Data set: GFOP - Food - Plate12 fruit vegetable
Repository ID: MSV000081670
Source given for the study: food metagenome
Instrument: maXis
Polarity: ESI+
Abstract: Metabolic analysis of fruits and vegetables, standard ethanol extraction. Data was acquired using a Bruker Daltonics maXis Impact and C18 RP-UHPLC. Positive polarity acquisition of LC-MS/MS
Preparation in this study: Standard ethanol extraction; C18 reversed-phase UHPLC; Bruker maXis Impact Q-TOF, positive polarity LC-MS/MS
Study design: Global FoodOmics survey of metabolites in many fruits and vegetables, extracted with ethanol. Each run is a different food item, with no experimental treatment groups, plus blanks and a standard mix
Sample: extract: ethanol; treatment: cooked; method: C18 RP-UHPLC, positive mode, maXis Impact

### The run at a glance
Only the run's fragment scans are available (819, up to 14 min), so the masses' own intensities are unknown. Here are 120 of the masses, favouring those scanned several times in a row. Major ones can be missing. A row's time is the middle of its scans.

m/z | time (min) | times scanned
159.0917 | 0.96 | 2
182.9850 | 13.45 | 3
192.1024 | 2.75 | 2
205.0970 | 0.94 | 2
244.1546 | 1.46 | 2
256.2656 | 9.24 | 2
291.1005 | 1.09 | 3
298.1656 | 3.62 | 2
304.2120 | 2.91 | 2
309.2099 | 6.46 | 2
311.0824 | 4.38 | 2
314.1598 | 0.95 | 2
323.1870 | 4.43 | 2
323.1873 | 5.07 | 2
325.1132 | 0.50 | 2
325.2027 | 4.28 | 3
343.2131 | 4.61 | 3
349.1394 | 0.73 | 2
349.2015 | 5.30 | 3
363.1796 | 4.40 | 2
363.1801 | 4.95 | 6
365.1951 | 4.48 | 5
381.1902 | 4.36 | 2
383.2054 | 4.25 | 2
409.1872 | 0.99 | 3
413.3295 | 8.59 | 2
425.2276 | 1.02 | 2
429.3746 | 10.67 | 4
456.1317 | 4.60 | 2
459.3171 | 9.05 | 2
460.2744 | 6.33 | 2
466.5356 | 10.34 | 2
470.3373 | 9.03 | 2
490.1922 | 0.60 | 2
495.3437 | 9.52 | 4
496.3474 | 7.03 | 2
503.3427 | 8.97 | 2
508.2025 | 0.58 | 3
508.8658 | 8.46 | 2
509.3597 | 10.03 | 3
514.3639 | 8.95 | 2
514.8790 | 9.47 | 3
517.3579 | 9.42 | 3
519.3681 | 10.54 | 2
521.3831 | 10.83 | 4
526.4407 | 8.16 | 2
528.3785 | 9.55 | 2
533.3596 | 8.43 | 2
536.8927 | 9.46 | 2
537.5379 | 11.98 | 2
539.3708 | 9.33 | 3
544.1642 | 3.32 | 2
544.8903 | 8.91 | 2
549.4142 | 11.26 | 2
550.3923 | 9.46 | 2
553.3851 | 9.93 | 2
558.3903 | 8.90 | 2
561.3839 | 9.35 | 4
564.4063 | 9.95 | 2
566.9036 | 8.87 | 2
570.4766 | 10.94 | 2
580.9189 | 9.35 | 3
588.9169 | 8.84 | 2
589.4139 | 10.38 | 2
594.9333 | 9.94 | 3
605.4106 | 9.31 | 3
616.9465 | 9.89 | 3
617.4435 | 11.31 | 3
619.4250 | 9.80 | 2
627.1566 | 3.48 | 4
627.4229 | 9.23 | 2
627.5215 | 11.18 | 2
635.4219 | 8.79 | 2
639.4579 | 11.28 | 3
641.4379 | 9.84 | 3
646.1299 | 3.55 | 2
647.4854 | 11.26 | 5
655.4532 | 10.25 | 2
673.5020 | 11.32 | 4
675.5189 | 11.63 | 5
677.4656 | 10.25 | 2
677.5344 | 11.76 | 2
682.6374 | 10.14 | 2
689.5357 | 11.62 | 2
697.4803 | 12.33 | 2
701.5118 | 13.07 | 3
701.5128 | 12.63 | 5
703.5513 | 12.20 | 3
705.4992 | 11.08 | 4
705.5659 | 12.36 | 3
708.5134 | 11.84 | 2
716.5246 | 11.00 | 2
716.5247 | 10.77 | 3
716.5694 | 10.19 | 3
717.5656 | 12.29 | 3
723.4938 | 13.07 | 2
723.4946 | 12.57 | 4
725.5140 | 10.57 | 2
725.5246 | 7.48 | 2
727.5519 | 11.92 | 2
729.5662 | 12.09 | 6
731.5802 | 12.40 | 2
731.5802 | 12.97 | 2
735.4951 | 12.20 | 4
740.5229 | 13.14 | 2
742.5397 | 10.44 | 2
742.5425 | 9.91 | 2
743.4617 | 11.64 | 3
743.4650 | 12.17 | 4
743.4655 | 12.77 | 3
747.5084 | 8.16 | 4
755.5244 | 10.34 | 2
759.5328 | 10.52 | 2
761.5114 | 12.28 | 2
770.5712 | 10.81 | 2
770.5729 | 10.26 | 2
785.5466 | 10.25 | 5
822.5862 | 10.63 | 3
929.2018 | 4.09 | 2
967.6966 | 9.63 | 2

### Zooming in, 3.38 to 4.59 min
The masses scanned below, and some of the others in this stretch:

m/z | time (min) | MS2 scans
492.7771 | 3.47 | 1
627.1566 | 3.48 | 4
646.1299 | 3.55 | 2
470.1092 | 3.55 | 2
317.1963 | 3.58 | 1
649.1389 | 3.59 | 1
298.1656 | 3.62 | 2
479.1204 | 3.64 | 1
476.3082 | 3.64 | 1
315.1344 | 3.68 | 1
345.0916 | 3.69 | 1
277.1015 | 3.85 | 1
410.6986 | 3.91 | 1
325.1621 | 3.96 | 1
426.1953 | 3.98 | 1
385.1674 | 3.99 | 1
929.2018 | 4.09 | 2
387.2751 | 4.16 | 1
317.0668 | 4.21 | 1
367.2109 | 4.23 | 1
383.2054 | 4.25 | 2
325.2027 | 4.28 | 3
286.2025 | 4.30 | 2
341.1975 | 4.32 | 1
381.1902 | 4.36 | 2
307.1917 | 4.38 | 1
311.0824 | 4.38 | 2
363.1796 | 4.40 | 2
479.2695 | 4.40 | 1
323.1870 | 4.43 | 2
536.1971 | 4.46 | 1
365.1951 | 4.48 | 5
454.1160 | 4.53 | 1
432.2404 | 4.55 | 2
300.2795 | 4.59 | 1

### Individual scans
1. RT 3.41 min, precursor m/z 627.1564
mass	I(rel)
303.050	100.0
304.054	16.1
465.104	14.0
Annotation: The ion is C27H31O17+. Likely class: Flavonoids.
Peaks: 303.050 C15H11O7+; 465.104 C21H21O12+
Ranked candidates: 18% Delphinidin 3,5-diglucoside, OCC1OC(Oc2cc3c(OC4OC(CO)C(O)C(O)C4O)cc(O)cc3[o+]c2-c2cc(O)c(O)c(O)c2)C(O)C(O)C1O as [M]+; 8% q-Gal-glu, O=c1c(OC2OC(CO)C(O)C(O)C2O)c(-c2ccc(O)c(O)c2)oc2cc(OC3OC(CO)C(O)C(O)C3O)cc(O)c12 as [M+H]+; 74% something else

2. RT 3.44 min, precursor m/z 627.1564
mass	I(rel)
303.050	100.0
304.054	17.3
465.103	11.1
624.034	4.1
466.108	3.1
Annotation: The ion is C27H31O17+. Likely class: Flavonoids.
Peaks: 303.050 C15H11O7+; 465.103 C21H21O12+
Ranked candidates: 18% Delphinidin 3,5-diglucoside, OCC1OC(Oc2cc3c(OC4OC(CO)C(O)C(O)C4O)cc(O)cc3[o+]c2-c2cc(O)c(O)c(O)c2)C(O)C(O)C1O as [M]+; 8% q-Gal-glu, O=c1c(OC2OC(CO)C(O)C(O)C2O)c(-c2ccc(O)c(O)c2)oc2cc(OC3OC(CO)C(O)C(O)C3O)cc(O)c12 as [M+H]+; 74% something else

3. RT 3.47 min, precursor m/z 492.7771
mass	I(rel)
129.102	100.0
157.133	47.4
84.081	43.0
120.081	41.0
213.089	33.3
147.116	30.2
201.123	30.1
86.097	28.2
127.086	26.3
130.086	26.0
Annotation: By mass alone: 120.081 C8H10N+, 86.097 C5H12N+, 84.081 C5H10N+. Possible markers: 120.081 (phenylalanine immonium), 86.097 (leucine or isoleucine immonium), 84.081 (lysine or pipecolate immonium).

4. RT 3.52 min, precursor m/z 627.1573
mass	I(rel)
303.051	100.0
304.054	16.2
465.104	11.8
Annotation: The ion is C27H31O17+.
Peaks: 303.051 C15H11O7+; 465.104 C21H21O12+
Ranked candidates: 18% Delphinidin 3,5-diglucoside, OCC1OC(Oc2cc3c(OC4OC(CO)C(O)C(O)C4O)cc(O)cc3[o+]c2-c2cc(O)c(O)c(O)c2)C(O)C(O)C1O as [M]+; 8% q-Gal-glu, O=c1c(OC2OC(CO)C(O)C(O)C2O)c(-c2ccc(O)c(O)c2)oc2cc(OC3OC(CO)C(O)C(O)C3O)cc(O)c12 as [M+H]+; 74% something else

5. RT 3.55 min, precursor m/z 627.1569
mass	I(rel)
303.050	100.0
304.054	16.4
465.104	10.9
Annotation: Likely formula C27H30O17 ([M+H]+, ion C27H31O17+). Likely class: Flavonoids.
Peaks: 303.050 C15H11O7+; 465.104 C21H21O12+
Ranked candidates for C27H30O17 [M+H]+: 41% q-Gal-glu, O=c1c(OC2OC(CO)C(O)C(O)C2O)c(-c2ccc(O)c(O)c2)oc2cc(OC3OC(CO)C(O)C(O)C3O)cc(O)c12; 8% Quercetin-3,4'-O-di-beta-glucoside, O=c1c(OC2OC(CO)C(O)C(O)C2O)c(-c2ccc(OC3OC(CO)C(O)C(O)C3O)c(O)c2)oc2cc(O)cc(O)c12; 7% Linocinamarin, O=c1c(OC2OC(CO)C(O)C(O)C2O)c(-c2ccc(O)cc2)oc2c(OC3OC(CO)C(O)C(O)C3O)c(O)cc(O)c12; 4% Quercetin 3-gentiobioside, O=c1c(OC2OC(COC3OC(CO)C(O)C(O)C3O)C(O)C(O)C2O)c(-c2ccc(O)c(O)c2)oc2cc(O)cc(O)c12; 40% something else

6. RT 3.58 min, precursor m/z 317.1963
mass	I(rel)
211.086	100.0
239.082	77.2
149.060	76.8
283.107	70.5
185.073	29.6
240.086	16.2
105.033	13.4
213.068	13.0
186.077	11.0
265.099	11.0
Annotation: No annotation.

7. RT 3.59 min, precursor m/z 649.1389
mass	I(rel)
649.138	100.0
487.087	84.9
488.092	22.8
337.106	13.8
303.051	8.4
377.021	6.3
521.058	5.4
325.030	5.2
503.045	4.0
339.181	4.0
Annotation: Likely formula C27H30O17 ([M+Na]+, ion C27H30NaO17+).
Peaks: 303.051 C15H11O7+; 503.045 C20H16NaO14+; 521.058 C22H17O15+; 649.138 precursor
Ranked candidates for C27H30O17 [M+Na]+: 15% q-Gal-glu, O=c1c(OC2OC(CO)C(O)C(O)C2O)c(-c2ccc(O)c(O)c2)oc2cc(OC3OC(CO)C(O)C(O)C3O)cc(O)c12; 4% Vicinin 2, O=c1cc(-c2ccc(O)cc2)oc2c(OC3OC(CO)C(O)C(O)C3O)c(O)c(OC3OC(CO)C(O)C(O)C3O)c(O)c12; 3% Quercetin-3,4'-O-di-beta-glucoside, O=c1c(OC2OC(CO)C(O)C(O)C2O)c(-c2ccc(OC3OC(CO)C(O)C(O)C3O)c(O)c2)oc2cc(O)cc(O)c12; 78% something else

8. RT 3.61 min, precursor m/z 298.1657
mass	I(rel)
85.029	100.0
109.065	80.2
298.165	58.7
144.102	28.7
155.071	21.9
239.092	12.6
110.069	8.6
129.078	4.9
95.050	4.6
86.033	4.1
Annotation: Neutral losses: C3H9N to 239.092. Tentative formulas, best first: C15H24NO5+, score 0.68. Under C15H24NO5+: assigned ions: 239.092 C12H15O5+, 155.071 C8H11O3+, 144.102 C7H14NO2+, 109.065 C7H9O+, 95.050 C6H7O+, 85.029 C4H5O2+.

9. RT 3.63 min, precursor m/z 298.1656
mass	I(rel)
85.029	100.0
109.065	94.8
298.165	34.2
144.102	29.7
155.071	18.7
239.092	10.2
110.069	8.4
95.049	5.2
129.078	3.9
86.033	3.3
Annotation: Neutral losses: C3H9N to 239.092. Tentative formulas, best first: C15H24NO5+, score 0.77. The first would be C15H23NO5 as [M+H]+. Under C15H24NO5+: fragment formulas: 239.092 C12H15O5+, 155.071 C8H11O3+, 144.102 C7H14NO2+, 109.065 C7H9O+, 95.049 C6H7O+, 85.029 C4H5O2+.

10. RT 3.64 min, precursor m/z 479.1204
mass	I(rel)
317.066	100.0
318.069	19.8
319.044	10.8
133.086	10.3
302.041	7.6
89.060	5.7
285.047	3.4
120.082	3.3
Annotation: The ion is C22H23O12+.
Peaks: 89.060 C4H9O2+; 133.086 C6H13O3+; 317.066 C16H13O7+; 319.044 C15H11O8+

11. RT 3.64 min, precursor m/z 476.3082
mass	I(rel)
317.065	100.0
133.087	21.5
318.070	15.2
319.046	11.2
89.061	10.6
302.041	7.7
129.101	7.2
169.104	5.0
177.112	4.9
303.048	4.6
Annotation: The ion is C20H46NO11+. Some main peaks are unassigned, so the spectrum may be mixed.

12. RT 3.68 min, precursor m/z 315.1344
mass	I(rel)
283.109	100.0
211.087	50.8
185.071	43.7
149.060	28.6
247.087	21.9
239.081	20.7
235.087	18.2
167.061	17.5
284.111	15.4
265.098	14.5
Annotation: Likely formula C17H18N2O4 ([M+H]+, ion C17H19N2O4+).
Peaks: 149.060 C9H9O2+; 167.061 C11H7N2+; 185.071 C11H9N2O+; 211.087 C13H11N2O+; 235.087 C15H11N2O+; 239.081 C14H11N2O2+ (C3H8O2 lost); 247.087 C16H11N2O+; 265.098 C16H13N2O2+; 283.109 C16H15N2O3+ (CH4O lost)
Ranked candidates for C17H18N2O4 [M+H]+: 13% COC(CC(=O)c1nccc2c1[nH]c1ccccc12)C(O)CO (in silico); 87% something else

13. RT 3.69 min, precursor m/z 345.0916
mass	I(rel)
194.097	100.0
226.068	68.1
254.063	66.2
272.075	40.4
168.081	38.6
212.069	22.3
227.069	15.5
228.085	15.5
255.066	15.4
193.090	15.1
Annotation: Tentative formulas, best first: C17H17N2O4S+, score 0.18.

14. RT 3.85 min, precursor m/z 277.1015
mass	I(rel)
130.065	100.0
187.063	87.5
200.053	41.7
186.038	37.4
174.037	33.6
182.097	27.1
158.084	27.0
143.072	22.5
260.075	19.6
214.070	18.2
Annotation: Neutral losses: NH3 to 260.075, C3H9NO2 to 186.038. Tentative formulas, best first: C14H17N2O2S+, score 0.86. The first would be C14H16N2O2S as [M+H]+. Under C14H17N2O2S+: assigned product ions: 260.075 C14H14NO2S+, 214.070 C13H12NS+, 200.053 C12H10NS+, 186.038 C11H8NS+, 182.097 C13H12N+, 174.037 C10H8NS+, 130.065 C9H8N+.

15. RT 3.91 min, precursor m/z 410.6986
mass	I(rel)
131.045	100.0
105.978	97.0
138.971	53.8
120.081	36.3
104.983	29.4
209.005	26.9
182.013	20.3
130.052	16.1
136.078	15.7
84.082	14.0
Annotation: By mass alone: 120.081 C8H10N+, 84.082 C5H10N+. Possible markers: 120.081 (phenylalanine immonium).

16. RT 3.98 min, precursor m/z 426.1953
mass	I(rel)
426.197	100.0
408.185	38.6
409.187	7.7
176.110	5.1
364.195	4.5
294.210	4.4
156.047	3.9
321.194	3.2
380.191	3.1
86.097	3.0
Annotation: Neutral losses: H2O to 408.185. By mass alone: 86.097 C5H12N+.

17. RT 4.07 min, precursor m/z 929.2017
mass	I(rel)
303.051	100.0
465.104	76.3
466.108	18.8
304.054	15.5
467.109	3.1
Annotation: The ion is C42H41O24+.
Peaks: 303.051 C15H11O7+; 465.104 C21H21O12+

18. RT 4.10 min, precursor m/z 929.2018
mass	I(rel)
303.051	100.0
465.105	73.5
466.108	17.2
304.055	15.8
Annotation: The ion is C42H41O24+.
Peaks: 303.051 C15H11O7+; 465.105 C21H21O12+

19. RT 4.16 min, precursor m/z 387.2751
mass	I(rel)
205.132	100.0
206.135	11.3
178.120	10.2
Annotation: The ion is C20H36N4NaO2+.
Peaks: 178.120 C9H17NNaO+

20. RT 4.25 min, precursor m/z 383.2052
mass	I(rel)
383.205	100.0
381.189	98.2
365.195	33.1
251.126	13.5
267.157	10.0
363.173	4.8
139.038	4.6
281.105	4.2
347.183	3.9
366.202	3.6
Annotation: Neutral losses: H2O to 365.195. Tentative formulas, best first: C14H32N4O6P+, score 0.11.

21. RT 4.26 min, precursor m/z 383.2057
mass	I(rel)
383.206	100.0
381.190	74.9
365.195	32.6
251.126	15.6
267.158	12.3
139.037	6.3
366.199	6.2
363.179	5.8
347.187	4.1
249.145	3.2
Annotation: Neutral losses: H2O to 365.195. Tentative formulas, best first: C18H32NaO7+, score 0.39; C14H32N4O6P+, score 0.13.

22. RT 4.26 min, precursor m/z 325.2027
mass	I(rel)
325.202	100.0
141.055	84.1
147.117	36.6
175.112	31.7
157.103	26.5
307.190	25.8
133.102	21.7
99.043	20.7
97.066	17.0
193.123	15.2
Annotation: Neutral losses: H2O to 307.190. Tentative formulas, best first: C18H29O5+, score 0.76. Under C18H29O5+: fragment formulas: 307.190 C18H27O4+, 193.123 C12H17O2+, 175.112 C12H15O+, 147.117 C11H15+, 141.055 C7H9O3+, 133.102 C10H13+, 99.043 C5H7O2+, 97.066 C6H9O+.

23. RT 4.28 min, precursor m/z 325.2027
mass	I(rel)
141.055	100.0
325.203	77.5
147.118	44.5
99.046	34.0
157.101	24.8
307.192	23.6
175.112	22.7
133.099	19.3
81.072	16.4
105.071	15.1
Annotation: Neutral losses: H2O to 307.192. By mass alone: 141.055 C7H9O3+, 105.071 C8H9+.

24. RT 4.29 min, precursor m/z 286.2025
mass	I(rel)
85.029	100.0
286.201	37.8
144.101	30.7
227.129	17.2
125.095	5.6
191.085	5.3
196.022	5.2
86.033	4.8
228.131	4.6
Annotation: The ion is C15H28NO4+. Likely class: Fatty Acyls.
Peaks: 85.029 C4H5O2+; 144.101 C7H14NO2+; 227.129 C12H19O4+ (C3H9N lost); 286.201 precursor

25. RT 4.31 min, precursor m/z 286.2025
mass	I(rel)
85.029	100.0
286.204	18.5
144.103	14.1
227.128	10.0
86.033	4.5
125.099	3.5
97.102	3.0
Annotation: The ion is C15H28NO4+.
Peaks: 85.029 C4H5O2+; 144.103 C7H14NO2+; 227.128 C12H19O4+ (C3H9N lost); 286.204 precursor

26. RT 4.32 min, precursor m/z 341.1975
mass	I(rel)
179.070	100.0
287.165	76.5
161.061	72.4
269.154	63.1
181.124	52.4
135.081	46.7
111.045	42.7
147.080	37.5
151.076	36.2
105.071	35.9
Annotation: Best ion formula, uncertain: C18H29O6+. The call may need more than this one scan.
Peaks: 105.071 C8H9+; 111.045 C6H7O2+; 135.081 C9H11O+; 147.080 C10H11O+; 151.076 C9H11O2+; 161.061 C10H9O2+; 179.070 C10H11O3+; 269.154 C18H21O2+; 287.165 C18H23O3+ (3 H2O lost)

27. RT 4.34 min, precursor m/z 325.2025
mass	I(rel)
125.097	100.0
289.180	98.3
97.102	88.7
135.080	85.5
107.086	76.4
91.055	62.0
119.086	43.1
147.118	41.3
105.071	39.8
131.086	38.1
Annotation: Level 4: C18H29O5+.
Peaks: 91.055 C7H7+; 97.102 C7H13+; 107.086 C8H11+; 119.086 C9H11+; 125.097 C8H13O+; 131.086 C10H11+; 135.080 C9H11O+; 147.118 C11H15+; 289.180 C18H25O3+ (2 H2O lost)

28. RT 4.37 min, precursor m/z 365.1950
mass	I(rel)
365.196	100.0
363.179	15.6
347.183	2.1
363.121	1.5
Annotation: Best ion formula, uncertain: C20H29O6+. A better scan would help confirm this.

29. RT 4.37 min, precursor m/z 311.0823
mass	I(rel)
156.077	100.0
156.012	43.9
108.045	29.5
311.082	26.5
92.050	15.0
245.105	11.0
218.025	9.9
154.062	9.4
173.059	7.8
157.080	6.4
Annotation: [M+H]+ of C12H14N4O4S, probably Sulfadimethoxine, COc1cc(NS(=O)(=O)c2ccc(N)cc2)nc(OC)n1.
Peaks: 92.050 C6H6N+; 108.045 C6H6NO+; 154.062 C6H8N3O2+; 156.012 C6H6NO2S+; 156.077 C6H10N3O2+; 311.082 precursor
Ranked candidates for C12H14N4O4S [M+H]+: 79% Sulfadimethoxine, COc1cc(NS(=O)(=O)c2ccc(N)cc2)nc(OC)n1; 9% sulphamoprine, COc1cc(OC)nc(NS(=O)(=O)c2ccc(N)cc2)n1; 5% Sulfadoxine, COc1ncnc(NS(=O)(=O)c2ccc(N)cc2)c1OC; 7% something else

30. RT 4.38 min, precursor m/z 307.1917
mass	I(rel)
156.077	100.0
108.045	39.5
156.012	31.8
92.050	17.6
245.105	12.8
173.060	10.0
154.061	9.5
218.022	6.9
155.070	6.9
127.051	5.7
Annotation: By mass alone: 92.050 C6H6N+.

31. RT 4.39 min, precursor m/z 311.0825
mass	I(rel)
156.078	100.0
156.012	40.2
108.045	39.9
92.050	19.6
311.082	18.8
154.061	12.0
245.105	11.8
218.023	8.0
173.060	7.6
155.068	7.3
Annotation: [M+H]+ of C12H14N4O4S, probably Sulfadimethoxine, COc1cc(NS(=O)(=O)c2ccc(N)cc2)nc(OC)n1.
Peaks: 92.050 C6H6N+; 108.045 C6H6NO+; 154.061 C6H8N3O2+; 156.012 C6H6NO2S+; 156.078 C6H10N3O2+; 218.023 C6H8N3O4S+ (C6H7N lost); 311.082 precursor
Ranked candidates for C12H14N4O4S [M+H]+: 79% Sulfadimethoxine, COc1cc(NS(=O)(=O)c2ccc(N)cc2)nc(OC)n1; 9% sulphamoprine, COc1cc(OC)nc(NS(=O)(=O)c2ccc(N)cc2)n1; 5% Sulfadoxine, COc1ncnc(NS(=O)(=O)c2ccc(N)cc2)c1OC; 7% something else

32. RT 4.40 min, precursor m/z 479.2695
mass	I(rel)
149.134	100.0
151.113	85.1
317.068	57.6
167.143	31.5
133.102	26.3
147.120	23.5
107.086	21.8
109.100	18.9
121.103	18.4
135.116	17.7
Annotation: By mass alone: 167.143 C11H19O+, 133.102 C10H13+, 107.086 C8H11+.

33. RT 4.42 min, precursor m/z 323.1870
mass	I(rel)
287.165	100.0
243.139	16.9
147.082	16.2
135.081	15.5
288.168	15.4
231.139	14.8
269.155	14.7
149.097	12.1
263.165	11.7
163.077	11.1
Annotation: Formula only (level 4): C18H26O5, [M+H]+.
Peaks: 135.081 C9H11O+; 149.097 C10H13O+; 231.139 C15H19O2+ (C3H8O3 lost); 243.139 C16H19O2+; 263.165 C16H23O3+ (C2H4O2 lost); 269.155 C18H21O2+ (3 H2O lost); 287.165 C18H23O3+ (2 H2O lost)

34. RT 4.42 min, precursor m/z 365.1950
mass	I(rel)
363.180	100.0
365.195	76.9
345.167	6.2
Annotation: Best ion formula, uncertain: C20H29O6+. A better scan would help confirm this.

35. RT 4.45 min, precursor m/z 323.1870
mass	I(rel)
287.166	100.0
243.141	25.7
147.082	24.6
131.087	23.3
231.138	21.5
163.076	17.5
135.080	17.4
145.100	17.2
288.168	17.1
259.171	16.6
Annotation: Best formula C18H26O5 as [M+H]+; not identified further.
Peaks: 135.080 C9H11O+; 145.100 C11H13+; 163.076 C10H11O2+; 231.138 C15H19O2+ (C3H8O3 lost); 259.171 C17H23O2+ (CH2O2 + H2O lost); 287.166 C18H23O3+ (2 H2O lost)

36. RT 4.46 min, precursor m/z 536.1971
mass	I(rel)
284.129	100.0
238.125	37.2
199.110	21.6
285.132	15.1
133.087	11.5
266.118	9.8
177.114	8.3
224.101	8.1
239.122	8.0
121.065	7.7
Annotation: By mass alone: 133.087 C6H13O3+.

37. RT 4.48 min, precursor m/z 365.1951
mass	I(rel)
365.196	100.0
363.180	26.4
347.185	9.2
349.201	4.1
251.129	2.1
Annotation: Best ion formula, uncertain: C20H29O6+. A better scan would help confirm this.

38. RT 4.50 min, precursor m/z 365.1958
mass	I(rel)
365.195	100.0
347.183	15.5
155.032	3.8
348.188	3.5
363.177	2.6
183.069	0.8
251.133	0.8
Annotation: Best ion formula, uncertain: C20H29O6+. A better scan would help confirm this.
Peaks: 347.183 C20H27O5+ (H2O lost); 365.195 precursor
Ranked candidates for C20H28O6 [M+H]+: 7% CC(C)C(=O)c1c(O)c2c(c3c1OC(C(C)(C)O)C3)OC(C(C)(C)O)C2; 5% CC(C)C(=O)c1c(O)c2c(c3c1OC(C)(C)C(O)C3)OC(C(C)(C)O)C2; 88% something else

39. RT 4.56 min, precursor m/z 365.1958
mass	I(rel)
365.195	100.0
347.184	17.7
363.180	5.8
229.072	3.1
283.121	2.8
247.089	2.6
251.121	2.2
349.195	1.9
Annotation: Best ion formula, uncertain: C20H29O6+.

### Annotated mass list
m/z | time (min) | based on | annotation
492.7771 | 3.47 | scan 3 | unlabelled
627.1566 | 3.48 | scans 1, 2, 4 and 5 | probably C27H30O17 [M+H]+
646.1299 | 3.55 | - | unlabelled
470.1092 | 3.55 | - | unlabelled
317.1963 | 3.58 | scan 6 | unlabelled
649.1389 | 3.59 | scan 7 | probably C27H30O17 [M+Na]+
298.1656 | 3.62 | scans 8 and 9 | unlabelled
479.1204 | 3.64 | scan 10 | C22H23O12+
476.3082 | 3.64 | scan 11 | probably C20H46NO11+ (the spectrum may be mixed)
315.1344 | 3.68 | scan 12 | probably C17H18N2O4 [M+H]+
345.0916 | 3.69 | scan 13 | unlabelled
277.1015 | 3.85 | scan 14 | unlabelled
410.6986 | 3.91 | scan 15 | unlabelled
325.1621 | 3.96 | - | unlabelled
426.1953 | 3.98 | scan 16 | unlabelled
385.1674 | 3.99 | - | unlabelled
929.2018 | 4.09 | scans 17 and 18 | C42H41O24+
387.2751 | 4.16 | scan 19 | C20H36N4NaO2+
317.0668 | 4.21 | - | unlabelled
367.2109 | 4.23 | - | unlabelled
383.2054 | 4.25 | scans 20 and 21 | unlabelled
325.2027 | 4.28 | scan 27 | C18H29O5+
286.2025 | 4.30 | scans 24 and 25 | C15H28NO4+
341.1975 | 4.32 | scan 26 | tentatively C18H29O6+
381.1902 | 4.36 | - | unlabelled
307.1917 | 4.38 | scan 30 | unlabelled
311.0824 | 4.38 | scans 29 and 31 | likely Sulfadimethoxine, C12H14N4O4S [M+H]+, often an added standard
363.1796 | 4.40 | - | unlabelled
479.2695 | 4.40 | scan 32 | unlabelled
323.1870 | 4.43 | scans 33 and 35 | probably C18H26O5 [M+H]+
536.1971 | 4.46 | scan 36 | unlabelled
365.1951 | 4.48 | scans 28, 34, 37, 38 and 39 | tentatively C20H29O6+
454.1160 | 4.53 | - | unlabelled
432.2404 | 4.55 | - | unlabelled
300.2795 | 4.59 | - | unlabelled